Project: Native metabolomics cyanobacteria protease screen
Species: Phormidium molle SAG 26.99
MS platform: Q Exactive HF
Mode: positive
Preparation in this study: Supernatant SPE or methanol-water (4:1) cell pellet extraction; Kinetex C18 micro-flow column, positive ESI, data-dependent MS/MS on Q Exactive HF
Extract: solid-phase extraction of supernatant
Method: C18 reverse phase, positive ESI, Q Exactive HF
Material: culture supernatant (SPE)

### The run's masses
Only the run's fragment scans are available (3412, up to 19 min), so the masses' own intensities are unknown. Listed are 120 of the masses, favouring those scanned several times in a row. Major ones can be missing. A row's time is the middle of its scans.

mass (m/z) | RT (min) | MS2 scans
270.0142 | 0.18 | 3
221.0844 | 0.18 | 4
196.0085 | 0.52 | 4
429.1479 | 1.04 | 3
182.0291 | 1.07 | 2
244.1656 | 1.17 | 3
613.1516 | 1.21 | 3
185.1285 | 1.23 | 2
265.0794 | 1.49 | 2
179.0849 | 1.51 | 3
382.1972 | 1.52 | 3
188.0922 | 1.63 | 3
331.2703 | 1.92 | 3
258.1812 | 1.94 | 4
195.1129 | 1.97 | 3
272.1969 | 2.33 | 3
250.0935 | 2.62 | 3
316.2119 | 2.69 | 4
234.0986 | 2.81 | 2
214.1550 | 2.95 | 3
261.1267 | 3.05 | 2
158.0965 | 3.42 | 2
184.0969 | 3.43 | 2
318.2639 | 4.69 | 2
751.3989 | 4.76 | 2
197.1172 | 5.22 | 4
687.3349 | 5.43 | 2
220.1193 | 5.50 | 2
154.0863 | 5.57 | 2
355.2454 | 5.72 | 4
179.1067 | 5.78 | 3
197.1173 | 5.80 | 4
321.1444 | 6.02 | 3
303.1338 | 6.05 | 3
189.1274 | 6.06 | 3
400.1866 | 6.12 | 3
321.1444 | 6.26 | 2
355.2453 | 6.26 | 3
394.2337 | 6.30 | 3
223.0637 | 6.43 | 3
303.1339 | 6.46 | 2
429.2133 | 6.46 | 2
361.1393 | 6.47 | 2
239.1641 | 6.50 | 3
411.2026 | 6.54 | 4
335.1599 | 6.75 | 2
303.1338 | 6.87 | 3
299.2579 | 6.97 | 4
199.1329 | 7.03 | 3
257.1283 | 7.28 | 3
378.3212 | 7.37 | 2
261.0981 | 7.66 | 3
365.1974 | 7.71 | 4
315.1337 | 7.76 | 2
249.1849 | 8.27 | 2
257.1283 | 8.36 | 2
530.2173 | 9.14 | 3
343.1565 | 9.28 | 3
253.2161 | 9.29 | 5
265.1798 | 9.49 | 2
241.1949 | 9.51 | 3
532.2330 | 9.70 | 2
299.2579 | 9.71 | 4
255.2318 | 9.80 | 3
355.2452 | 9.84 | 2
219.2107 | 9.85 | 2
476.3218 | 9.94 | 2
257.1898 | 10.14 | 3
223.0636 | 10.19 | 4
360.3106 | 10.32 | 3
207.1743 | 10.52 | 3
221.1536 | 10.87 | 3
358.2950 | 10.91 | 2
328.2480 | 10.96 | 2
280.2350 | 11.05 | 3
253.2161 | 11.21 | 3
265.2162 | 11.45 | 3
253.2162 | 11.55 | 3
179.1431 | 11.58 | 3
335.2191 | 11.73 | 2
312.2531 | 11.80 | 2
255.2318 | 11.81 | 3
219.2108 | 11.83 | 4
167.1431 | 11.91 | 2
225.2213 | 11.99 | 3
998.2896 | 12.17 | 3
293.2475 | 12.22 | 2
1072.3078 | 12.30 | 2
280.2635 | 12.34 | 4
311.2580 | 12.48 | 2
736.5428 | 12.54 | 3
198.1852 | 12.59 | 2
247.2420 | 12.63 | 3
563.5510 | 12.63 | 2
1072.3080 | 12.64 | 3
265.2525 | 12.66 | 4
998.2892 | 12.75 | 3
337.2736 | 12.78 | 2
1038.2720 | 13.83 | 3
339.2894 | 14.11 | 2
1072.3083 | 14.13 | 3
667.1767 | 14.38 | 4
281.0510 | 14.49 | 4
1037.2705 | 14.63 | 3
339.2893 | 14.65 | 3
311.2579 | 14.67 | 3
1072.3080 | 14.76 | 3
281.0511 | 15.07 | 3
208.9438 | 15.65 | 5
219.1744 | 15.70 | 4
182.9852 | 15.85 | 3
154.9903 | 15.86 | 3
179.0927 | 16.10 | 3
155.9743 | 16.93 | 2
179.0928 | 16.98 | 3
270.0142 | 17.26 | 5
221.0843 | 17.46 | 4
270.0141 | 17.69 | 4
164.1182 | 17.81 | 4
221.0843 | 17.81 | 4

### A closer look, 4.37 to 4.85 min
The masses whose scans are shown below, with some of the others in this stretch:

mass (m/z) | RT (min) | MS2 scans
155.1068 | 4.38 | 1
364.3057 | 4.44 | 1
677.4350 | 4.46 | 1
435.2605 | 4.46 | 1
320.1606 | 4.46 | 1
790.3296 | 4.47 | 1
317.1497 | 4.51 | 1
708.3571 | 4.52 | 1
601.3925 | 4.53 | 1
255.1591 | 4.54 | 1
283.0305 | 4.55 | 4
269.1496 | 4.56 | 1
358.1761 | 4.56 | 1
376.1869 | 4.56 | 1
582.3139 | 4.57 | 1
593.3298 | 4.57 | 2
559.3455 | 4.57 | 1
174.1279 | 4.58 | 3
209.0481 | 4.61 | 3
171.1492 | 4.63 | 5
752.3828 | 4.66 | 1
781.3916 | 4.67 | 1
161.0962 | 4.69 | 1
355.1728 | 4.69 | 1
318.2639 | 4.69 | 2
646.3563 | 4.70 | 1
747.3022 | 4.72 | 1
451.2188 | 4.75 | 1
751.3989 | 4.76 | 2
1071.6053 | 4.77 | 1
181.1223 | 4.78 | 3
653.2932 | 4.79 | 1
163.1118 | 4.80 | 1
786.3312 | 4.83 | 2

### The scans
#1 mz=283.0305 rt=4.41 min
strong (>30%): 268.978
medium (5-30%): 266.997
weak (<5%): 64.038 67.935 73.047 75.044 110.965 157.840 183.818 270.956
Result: Reads as inorganic or metal-containing ion. Estimated probability 0.80.

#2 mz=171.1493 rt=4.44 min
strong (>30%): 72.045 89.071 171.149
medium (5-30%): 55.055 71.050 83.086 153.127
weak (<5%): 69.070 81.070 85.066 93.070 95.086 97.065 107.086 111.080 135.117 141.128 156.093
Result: Ion C9H19N2O+, likely [M+H]+ of C9H18N2O; structure open. Estimated probability 0.89.
Peak assignments:
  55.055 C4H7+
  71.050 C4H7O+
  72.045 C3H6NO+ loss of C6H13N
  83.086 C6H11+ loss of C3H8N2O
  89.071 C3H9N2O+ loss of C6H10
  171.149 precursor
Structure candidates for C9H18N2O [M+H]+, most likely first:
  0.27 3-Cyclohexyl-1,1-dimethylurea, CN(C)C(=O)NC1CCCCC1
  0.73 none of these

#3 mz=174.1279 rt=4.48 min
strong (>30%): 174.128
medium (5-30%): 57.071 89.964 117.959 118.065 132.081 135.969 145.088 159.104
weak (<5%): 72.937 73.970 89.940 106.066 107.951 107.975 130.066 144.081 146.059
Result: Tentatively 2,2,4-Trimethyl-1,2-dihydroquinoline, CC1=CC(C)(C)Nc2ccccc21 (C12H15N, [M+H]+). Estimated probability 0.64.
Peak assignments:
  57.071 C4H9+
  106.066 C7H8N+ loss of C5H8
  118.065 C8H8N+ loss of C4H8
  130.066 C9H8N+ loss of C3H8
  132.081 C9H10N+ loss of C3H6
  144.081 C10H10N+ loss of C2H6
  145.088 C10H11N+•
  159.104 C11H13N+•
  174.128 precursor
Structure candidates for C12H15N [M+H]+, most likely first:
  0.64 2,2,4-Trimethyl-1,2-dihydroquinoline, CC1=CC(C)(C)Nc2ccccc21
  0.06 3-tert-butyl-1H-indole, CC(C)(C)c1c[nH]c2ccccc12
  0.04 2-tert-butyl-3H-indole, CC(C)(C)C1=Nc2ccccc2C1
  0.26 none of these

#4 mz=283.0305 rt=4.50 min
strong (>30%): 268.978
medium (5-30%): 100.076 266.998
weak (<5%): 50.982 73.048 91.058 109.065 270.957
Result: Reads as inorganic or metal-containing ion. Estimated probability 0.80.

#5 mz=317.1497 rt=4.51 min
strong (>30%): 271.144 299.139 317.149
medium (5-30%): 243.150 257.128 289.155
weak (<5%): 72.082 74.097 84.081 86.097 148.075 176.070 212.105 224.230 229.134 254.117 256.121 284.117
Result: Ion C17H21N2O4+, likely [M+H]+ of C17H20N2O4; structure open. Estimated probability 0.86.
Peak assignments:
  229.134 C14H17N2O+ loss of C3H4O3
  243.150 C15H19N2O+ loss of C2H2O3
  271.144 C16H19N2O2+ loss of CH2O2
  289.155 C16H21N2O3+ loss of CO
  299.139 C17H19N2O3+ loss of H2O
  317.149 precursor

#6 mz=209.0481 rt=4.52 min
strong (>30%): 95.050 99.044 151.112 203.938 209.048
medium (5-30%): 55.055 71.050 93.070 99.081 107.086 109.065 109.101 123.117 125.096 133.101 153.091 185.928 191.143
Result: Reads as inorganic or metal-containing ion. A better scan would help confirm this. Estimated probability 0.78.

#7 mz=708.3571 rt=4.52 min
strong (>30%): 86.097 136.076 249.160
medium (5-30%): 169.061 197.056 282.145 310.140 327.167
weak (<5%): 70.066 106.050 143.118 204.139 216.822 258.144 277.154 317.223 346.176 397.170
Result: By mass alone: 169.061 C7H9N2O3+, 136.076 C8H10NO+, 86.097 C5H12N+. Formula: undetermined. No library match.

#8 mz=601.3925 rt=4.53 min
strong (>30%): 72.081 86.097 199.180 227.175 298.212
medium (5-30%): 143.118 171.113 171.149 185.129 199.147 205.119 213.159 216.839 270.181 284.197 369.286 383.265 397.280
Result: By mass alone: 171.149 C9H19N2O+, 171.113 C8H15N2O2+, 143.118 C7H15N2O+, 86.097 C5H12N+, 72.081 C4H10N+. Tentative formulas, best first: C28H53N6O8+, score 0.10. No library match.

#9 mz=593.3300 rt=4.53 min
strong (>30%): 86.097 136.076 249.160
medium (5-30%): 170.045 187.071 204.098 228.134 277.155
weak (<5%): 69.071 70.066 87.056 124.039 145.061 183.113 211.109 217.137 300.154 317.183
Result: The ion is C28H45N6O8+. Estimated probability 0.99.
Peak assignments:
  69.071 C5H9+
  86.097 C5H12N+
  87.056 C3H7N2O+
  136.076 C8H10NO+
  170.045 C7H8NO4+
  187.071 C7H11N2O4+
  204.098 C7H14N3O4+
  228.134 C10H18N3O3+
  249.160 C14H21N2O2+
  277.155 C15H21N2O3+
  317.183 C13H25N4O5+

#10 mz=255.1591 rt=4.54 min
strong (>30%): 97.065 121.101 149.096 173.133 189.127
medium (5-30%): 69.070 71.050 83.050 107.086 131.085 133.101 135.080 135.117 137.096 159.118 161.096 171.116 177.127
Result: Ion C14H23O4+, likely [M+H]+ of C14H22O4; structure open. Estimated probability 0.92.
Peak assignments:
  69.070 C5H9+
  71.050 C4H7O+
  83.050 C5H7O+
  97.065 C6H9O+
  107.086 C8H11+
  121.101 C9H13+
  131.085 C10H11+
  133.101 C10H13+
  135.080 C9H11O+
  135.117 C10H15+
  137.096 C9H13O+
  149.096 C10H13O+
  159.118 C12H15+
  161.096 C11H13O+
  171.116 C13H15+
  173.133 C13H17+
  177.127 C12H17O+ loss of C2H6O3
  189.127 C13H17O+

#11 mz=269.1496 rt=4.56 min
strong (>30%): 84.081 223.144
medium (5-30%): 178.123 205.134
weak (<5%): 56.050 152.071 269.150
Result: Ion C13H21N2O4+, likely [M+H]+ of C13H20N2O4; structure open. Estimated probability 0.93. Class: Carboxylic acids and derivatives.
Peak assignments:
  84.081 C5H10N+
  178.123 C11H16NO+ loss of C2H5NO3
  205.134 C12H17N2O+ loss of CH2O2 + H2O
  223.144 C12H19N2O2+ loss of CH2O2
  269.150 precursor
Structure candidates for C13H20N2O4 [M+H]+, most likely first:
  0.10 C#CC1CCOC1C(=O)NCCCCC(N)C(=O)O
  0.90 none of these

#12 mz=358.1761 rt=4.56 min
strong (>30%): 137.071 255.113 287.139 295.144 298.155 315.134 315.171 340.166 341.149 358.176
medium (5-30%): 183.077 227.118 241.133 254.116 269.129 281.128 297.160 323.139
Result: The ion is C19H24N3O4+. Estimated probability 0.96.
Peak assignments:
  137.071 C7H9N2O+
  183.077 C8H11N2O3+
  227.118 C14H15N2O+
  241.133 C15H17N2O+
  255.113 C15H15N2O2+
  269.129 C16H17N2O2+ loss of C3H7NO2
  287.139 C16H19N2O3+ loss of C3H5NO
  295.144 C18H19N2O2+ loss of CH5NO2
  297.160 C18H21N2O2+ loss of CH3NO2
  298.155 C17H20N3O2+ loss of C2H4O2
  315.171 C18H23N2O3+ loss of HNCO
  340.166 C19H22N3O3+ loss of H2O
  358.176 precursor

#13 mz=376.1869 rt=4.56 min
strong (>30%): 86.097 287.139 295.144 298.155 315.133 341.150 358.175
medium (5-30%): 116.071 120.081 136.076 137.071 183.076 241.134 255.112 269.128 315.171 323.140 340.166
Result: The ion is C19H26N3O5+. This ion alone may not settle the call. Estimated probability 0.93.
Peak assignments:
  86.097 C5H12N+
  116.071 C5H10NO2+
  120.081 C8H10N+
  136.076 C8H10NO+
  137.071 C7H9N2O+
  183.076 C8H11N2O3+
  241.134 C15H17N2O+
  287.139 C16H19N2O3+ loss of C3H7NO2
  295.144 C18H19N2O2+
  298.155 C17H20N3O2+ loss of C2H6O3
  315.171 C18H23N2O3+ loss of CH3NO2
  323.140 C19H19N2O3+ loss of 2 H2O + NH3
  340.166 C19H22N3O3+ loss of 2 H2O
  341.150 C19H21N2O4+ loss of H2O + NH3

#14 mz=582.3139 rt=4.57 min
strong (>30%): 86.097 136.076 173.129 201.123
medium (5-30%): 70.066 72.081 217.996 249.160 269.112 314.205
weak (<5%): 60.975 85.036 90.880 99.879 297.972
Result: By mass alone: 173.129 C8H17N2O2+, 136.076 C8H10NO+, 86.097 C5H12N+, 72.081 C4H10N+, 70.066 C4H8N+. Formula: undetermined. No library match.

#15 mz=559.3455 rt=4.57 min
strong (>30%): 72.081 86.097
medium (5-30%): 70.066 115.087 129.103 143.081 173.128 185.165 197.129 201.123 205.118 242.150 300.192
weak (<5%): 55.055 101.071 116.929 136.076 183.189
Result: Ion formula probably C25H47N6O8+. This spectrum alone may not be enough to confirm it. Estimated probability 0.65.
Peak assignments:
  55.055 C4H7+
  70.066 C4H8N+
  72.081 C4H10N+
  86.097 C5H12N+
  115.087 C5H11N2O+
  129.103 C6H13N2O+
  136.076 C8H10NO+
  143.081 C6H11N2O2+
  173.128 C8H17N2O2+
  185.165 C10H21N2O+
  197.129 C10H17N2O2+
  201.123 C9H17N2O3+
  205.118 C8H17N2O4+
  242.150 C11H20N3O3+
  300.192 C14H26N3O4+

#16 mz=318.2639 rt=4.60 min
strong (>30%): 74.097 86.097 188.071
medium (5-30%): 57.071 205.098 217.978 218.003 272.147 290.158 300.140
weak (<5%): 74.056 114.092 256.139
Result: Ion formula probably C17H36NO4+. Estimated probability 0.62.
Peak assignments:
  57.071 C4H9+
  74.097 C4H12N+
  86.097 C5H12N+
  114.092 C6H12NO+

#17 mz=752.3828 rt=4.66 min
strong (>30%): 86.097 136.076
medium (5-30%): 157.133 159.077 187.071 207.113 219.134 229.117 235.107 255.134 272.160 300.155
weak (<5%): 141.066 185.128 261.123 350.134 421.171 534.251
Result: By mass alone: 159.077 C6H11N2O3+, 136.076 C8H10NO+, 86.097 C5H12N+. Formula: undetermined. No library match.

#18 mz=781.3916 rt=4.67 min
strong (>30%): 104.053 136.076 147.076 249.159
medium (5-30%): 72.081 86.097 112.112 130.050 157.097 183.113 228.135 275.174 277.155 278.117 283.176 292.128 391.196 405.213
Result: Ion formula probably C35H57N8O10S+. Estimated probability 0.56.
Peak assignments:
  72.081 C4H10N+
  86.097 C5H12N+
  104.053 C4H10NS+
  112.112 C7H14N+
  130.050 C5H8NO3+
  136.076 C8H10NO+
  147.076 C5H11N2O3+
  157.097 C7H13N2O2+
  183.113 C9H15N2O2+
  228.135 C10H18N3O3+
  275.174 C12H19N8+
  277.155 C15H21N2O3+
  283.176 C12H27O7+
Structure candidates for C35H56N8O10S [M+H]+, most likely first:
  0.11 CCCC(NC(=O)C(CCC(N)=O)NC(=O)C(CCC(N)=O)NC(=O)C(CCSC)NC(=O)C(NC(=O)C(N)Cc1ccc(O)cc1)C(C)CC)C(=O)O (in silico)
  0.05 CSCCC(N)C(=O)NC(CC(C)C)C(=O)NC(CCC(N)=O)C(=O)NC(Cc1ccc(O)cc1)C(=O)NC(CC(C)C)C(=O)NC(CC(N)=O)C(=O)O
  0.84 none of these

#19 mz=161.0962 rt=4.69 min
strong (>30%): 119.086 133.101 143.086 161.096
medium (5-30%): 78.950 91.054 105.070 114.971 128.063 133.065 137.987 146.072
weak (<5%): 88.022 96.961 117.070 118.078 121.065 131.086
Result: The ion is C11H13O+. Estimated probability 1.00.
Peak assignments:
  91.054 C7H7+ loss of C4H6O
  105.070 C8H9+ loss of C3H4O
  117.070 C9H9+ loss of C2H4O
  119.086 C9H11+ loss of C2H2O
  121.065 C8H9O+ loss of C3H4
  128.063 C10H8+•
  131.086 C10H11+ loss of CH2O
  133.065 C9H9O+ loss of C2H4
  133.101 C10H13+ loss of CO
  143.086 C11H11+ loss of H2O
  146.072 C10H10O+•
  161.096 precursor

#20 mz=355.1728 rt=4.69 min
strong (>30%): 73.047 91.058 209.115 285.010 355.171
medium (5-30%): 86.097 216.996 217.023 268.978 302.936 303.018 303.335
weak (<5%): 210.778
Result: Reads as siloxane background ion. Estimated probability 0.95.

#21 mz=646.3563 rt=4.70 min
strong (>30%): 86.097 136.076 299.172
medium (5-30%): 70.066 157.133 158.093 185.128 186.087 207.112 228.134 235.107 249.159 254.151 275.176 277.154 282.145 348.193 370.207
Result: By mass alone: 158.093 C6H12N3O2+, 136.076 C8H10NO+, 86.097 C5H12N+. Formula: undetermined. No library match.

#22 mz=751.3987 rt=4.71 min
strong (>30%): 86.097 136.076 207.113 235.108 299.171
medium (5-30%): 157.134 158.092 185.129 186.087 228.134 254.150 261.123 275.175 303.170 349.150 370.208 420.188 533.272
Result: By mass alone: 158.092 C6H12N3O2+, 157.134 C8H17N2O+, 136.076 C8H10NO+, 86.097 C5H12N+. Formula: undetermined. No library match.

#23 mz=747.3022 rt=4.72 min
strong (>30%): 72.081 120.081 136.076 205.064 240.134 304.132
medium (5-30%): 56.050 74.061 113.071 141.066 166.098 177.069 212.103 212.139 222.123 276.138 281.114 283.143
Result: By mass alone: 166.098 C8H12N3O+, 141.066 C6H9N2O2+, 136.076 C8H10NO+, 120.081 C8H10N+, 113.071 C5H9N2O+, 72.081 C4H10N+. Formula: undetermined. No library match.

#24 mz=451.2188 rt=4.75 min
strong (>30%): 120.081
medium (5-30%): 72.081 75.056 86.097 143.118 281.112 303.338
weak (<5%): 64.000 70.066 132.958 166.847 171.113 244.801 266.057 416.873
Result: Ion C21H31N4O7+, likely [M+H]+ of C21H30N4O7; structure open. Estimated probability 0.98. Class: Polypeptides.
Peak assignments:
  70.066 C4H8N+
  72.081 C4H10N+
  75.056 C2H7N2O+
  86.097 C5H12N+
  120.081 C8H10N+
  143.118 C7H15N2O+
  171.113 C8H15N2O2+

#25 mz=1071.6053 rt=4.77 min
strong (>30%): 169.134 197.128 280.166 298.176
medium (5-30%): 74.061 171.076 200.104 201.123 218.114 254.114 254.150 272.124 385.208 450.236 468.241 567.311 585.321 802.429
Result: By mass alone: 171.076 C7H11N2O3+, 169.134 C9H17N2O+, 74.061 C3H8NO+. Formula: undetermined. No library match.

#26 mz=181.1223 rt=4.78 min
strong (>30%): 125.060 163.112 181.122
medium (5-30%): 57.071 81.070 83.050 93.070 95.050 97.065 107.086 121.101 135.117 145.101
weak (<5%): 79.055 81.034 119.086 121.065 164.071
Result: Ion C11H17O2+, likely [M+H]+ of C11H16O2; structure open. Estimated probability 0.94.
Peak assignments:
  57.071 C4H9+
  81.070 C6H9+
  83.050 C5H7O+ loss of C6H10O
  93.070 C7H9+ loss of C4H8O2
  95.050 C6H7O+ loss of C5H10O
  97.065 C6H9O+ loss of C5H8O
  107.086 C8H11+ loss of C3H6O2
  121.101 C9H13+ loss of C2H4O2
  125.060 C7H9O2+ loss of C4H8
  135.117 C10H15+ loss of CH2O2
  145.101 C11H13+ loss of 2 H2O
  163.112 C11H15O+ loss of H2O
  181.122 precursor
Structure candidates for C11H16O2 [M+H]+, most likely first:
  0.09 3-methyl-1-(7-oxabicyclo[2.2.1]heptan-2-yl)but-2-en-1-one, CC(C)=CC(=O)C1CC2CCC1O2
  0.06 2,2-dimethyl-5,6,7,8-tetrahydro-3H-chromen-4-one, CC1(C)CC(=O)C2=C(CCCC2)O1
  0.03 CC(C)=CC(=O)CC1CCCC1=O (in silico)
  0.82 none of these

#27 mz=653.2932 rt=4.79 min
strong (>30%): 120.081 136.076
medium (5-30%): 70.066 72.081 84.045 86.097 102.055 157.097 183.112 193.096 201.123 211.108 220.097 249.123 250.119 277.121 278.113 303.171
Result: Ion formula probably C32H41N6O9+. Estimated probability 0.54.
Peak assignments:
  70.066 C4H8N+
  72.081 C4H10N+
  84.045 C4H6NO+
  86.097 C5H12N+
  102.055 C4H8NO2+
  120.081 C8H10N+
  136.076 C8H10NO+
  157.097 C7H13N2O2+
  211.108 C10H15N2O3+
  220.097 C12H14NO3+
  249.123 C13H17N2O3+
  250.119 C12H16N3O3+
  277.121 C15H13N6+
  278.113 C11H14N6O3+•
  303.171 C17H23N2O3+

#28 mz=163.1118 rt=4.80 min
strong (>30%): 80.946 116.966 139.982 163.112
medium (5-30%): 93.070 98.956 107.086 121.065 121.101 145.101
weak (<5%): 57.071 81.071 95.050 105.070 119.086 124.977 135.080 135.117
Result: Ion formula probably C11H15O+. Some main peaks are unassigned, so the spectrum may be mixed.

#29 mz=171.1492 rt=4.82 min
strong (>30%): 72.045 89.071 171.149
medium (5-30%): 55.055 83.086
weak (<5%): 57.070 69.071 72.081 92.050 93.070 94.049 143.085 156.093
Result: Ion C9H19N2O+, likely [M+H]+ of C9H18N2O; structure open. Estimated probability 0.90.
Peak assignments:
  55.055 C4H7+
  72.045 C3H6NO+ loss of C6H13N
  83.086 C6H11+ loss of C3H8N2O
  89.071 C3H9N2O+ loss of C6H10
  171.149 precursor
Structure candidates for C9H18N2O [M+H]+, most likely first:
  0.28 3-Cyclohexyl-1,1-dimethylurea, CN(C)C(=O)NC1CCCCC1
  0.72 none of these

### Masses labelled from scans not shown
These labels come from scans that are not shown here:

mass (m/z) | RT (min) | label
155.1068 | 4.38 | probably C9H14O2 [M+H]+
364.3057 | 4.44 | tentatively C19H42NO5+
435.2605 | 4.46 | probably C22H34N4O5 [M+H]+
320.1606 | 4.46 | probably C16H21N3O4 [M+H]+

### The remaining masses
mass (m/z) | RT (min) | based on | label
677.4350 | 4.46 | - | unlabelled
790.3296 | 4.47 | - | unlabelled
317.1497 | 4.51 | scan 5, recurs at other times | probably C17H20N2O4 [M+H]+ (perhaps background, or a peak's tail)
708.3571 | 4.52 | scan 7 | unlabelled
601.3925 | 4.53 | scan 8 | unlabelled
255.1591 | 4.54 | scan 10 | probably C14H22O4 [M+H]+
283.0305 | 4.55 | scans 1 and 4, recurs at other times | probably an inorganic or metal-containing ion (perhaps background, or a peak's tail)
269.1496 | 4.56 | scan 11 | probably C13H20N2O4 [M+H]+
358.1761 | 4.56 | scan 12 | C19H24N3O4+
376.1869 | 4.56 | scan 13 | probably C19H26N3O5+
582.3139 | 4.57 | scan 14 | unlabelled
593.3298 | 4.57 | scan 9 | C28H45N6O8+
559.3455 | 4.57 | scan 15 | tentatively C25H47N6O8+
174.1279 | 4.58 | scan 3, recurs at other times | tentatively 2,2,4-Trimethyl-1,2-dihydroquinoline, C12H15N [M+H]+, usually a lab contaminant (perhaps background, or a peak's tail)
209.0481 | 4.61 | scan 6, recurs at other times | probably an inorganic or metal-containing ion (perhaps background, or a peak's tail)
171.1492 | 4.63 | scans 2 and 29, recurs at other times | probably C9H18N2O [M+H]+ (perhaps background, or a peak's tail)
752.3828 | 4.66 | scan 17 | unlabelled
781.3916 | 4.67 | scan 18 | tentatively C35H57N8O10S+
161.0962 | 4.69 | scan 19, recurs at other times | C11H13O+ (perhaps background, or a peak's tail)
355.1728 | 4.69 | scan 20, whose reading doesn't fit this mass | unlabelled
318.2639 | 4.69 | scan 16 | tentatively C17H36NO4+
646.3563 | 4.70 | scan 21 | unlabelled
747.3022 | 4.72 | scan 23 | unlabelled
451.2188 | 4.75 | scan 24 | probably C21H30N4O7 [M+H]+
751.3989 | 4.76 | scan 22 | unlabelled
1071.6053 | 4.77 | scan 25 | unlabelled
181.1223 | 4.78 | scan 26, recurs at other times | probably C11H16O2 [M+H]+ (perhaps background, or a peak's tail)
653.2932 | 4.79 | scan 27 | tentatively C32H41N6O9+
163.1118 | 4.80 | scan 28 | tentatively C11H15O+ (the spectrum may be mixed)
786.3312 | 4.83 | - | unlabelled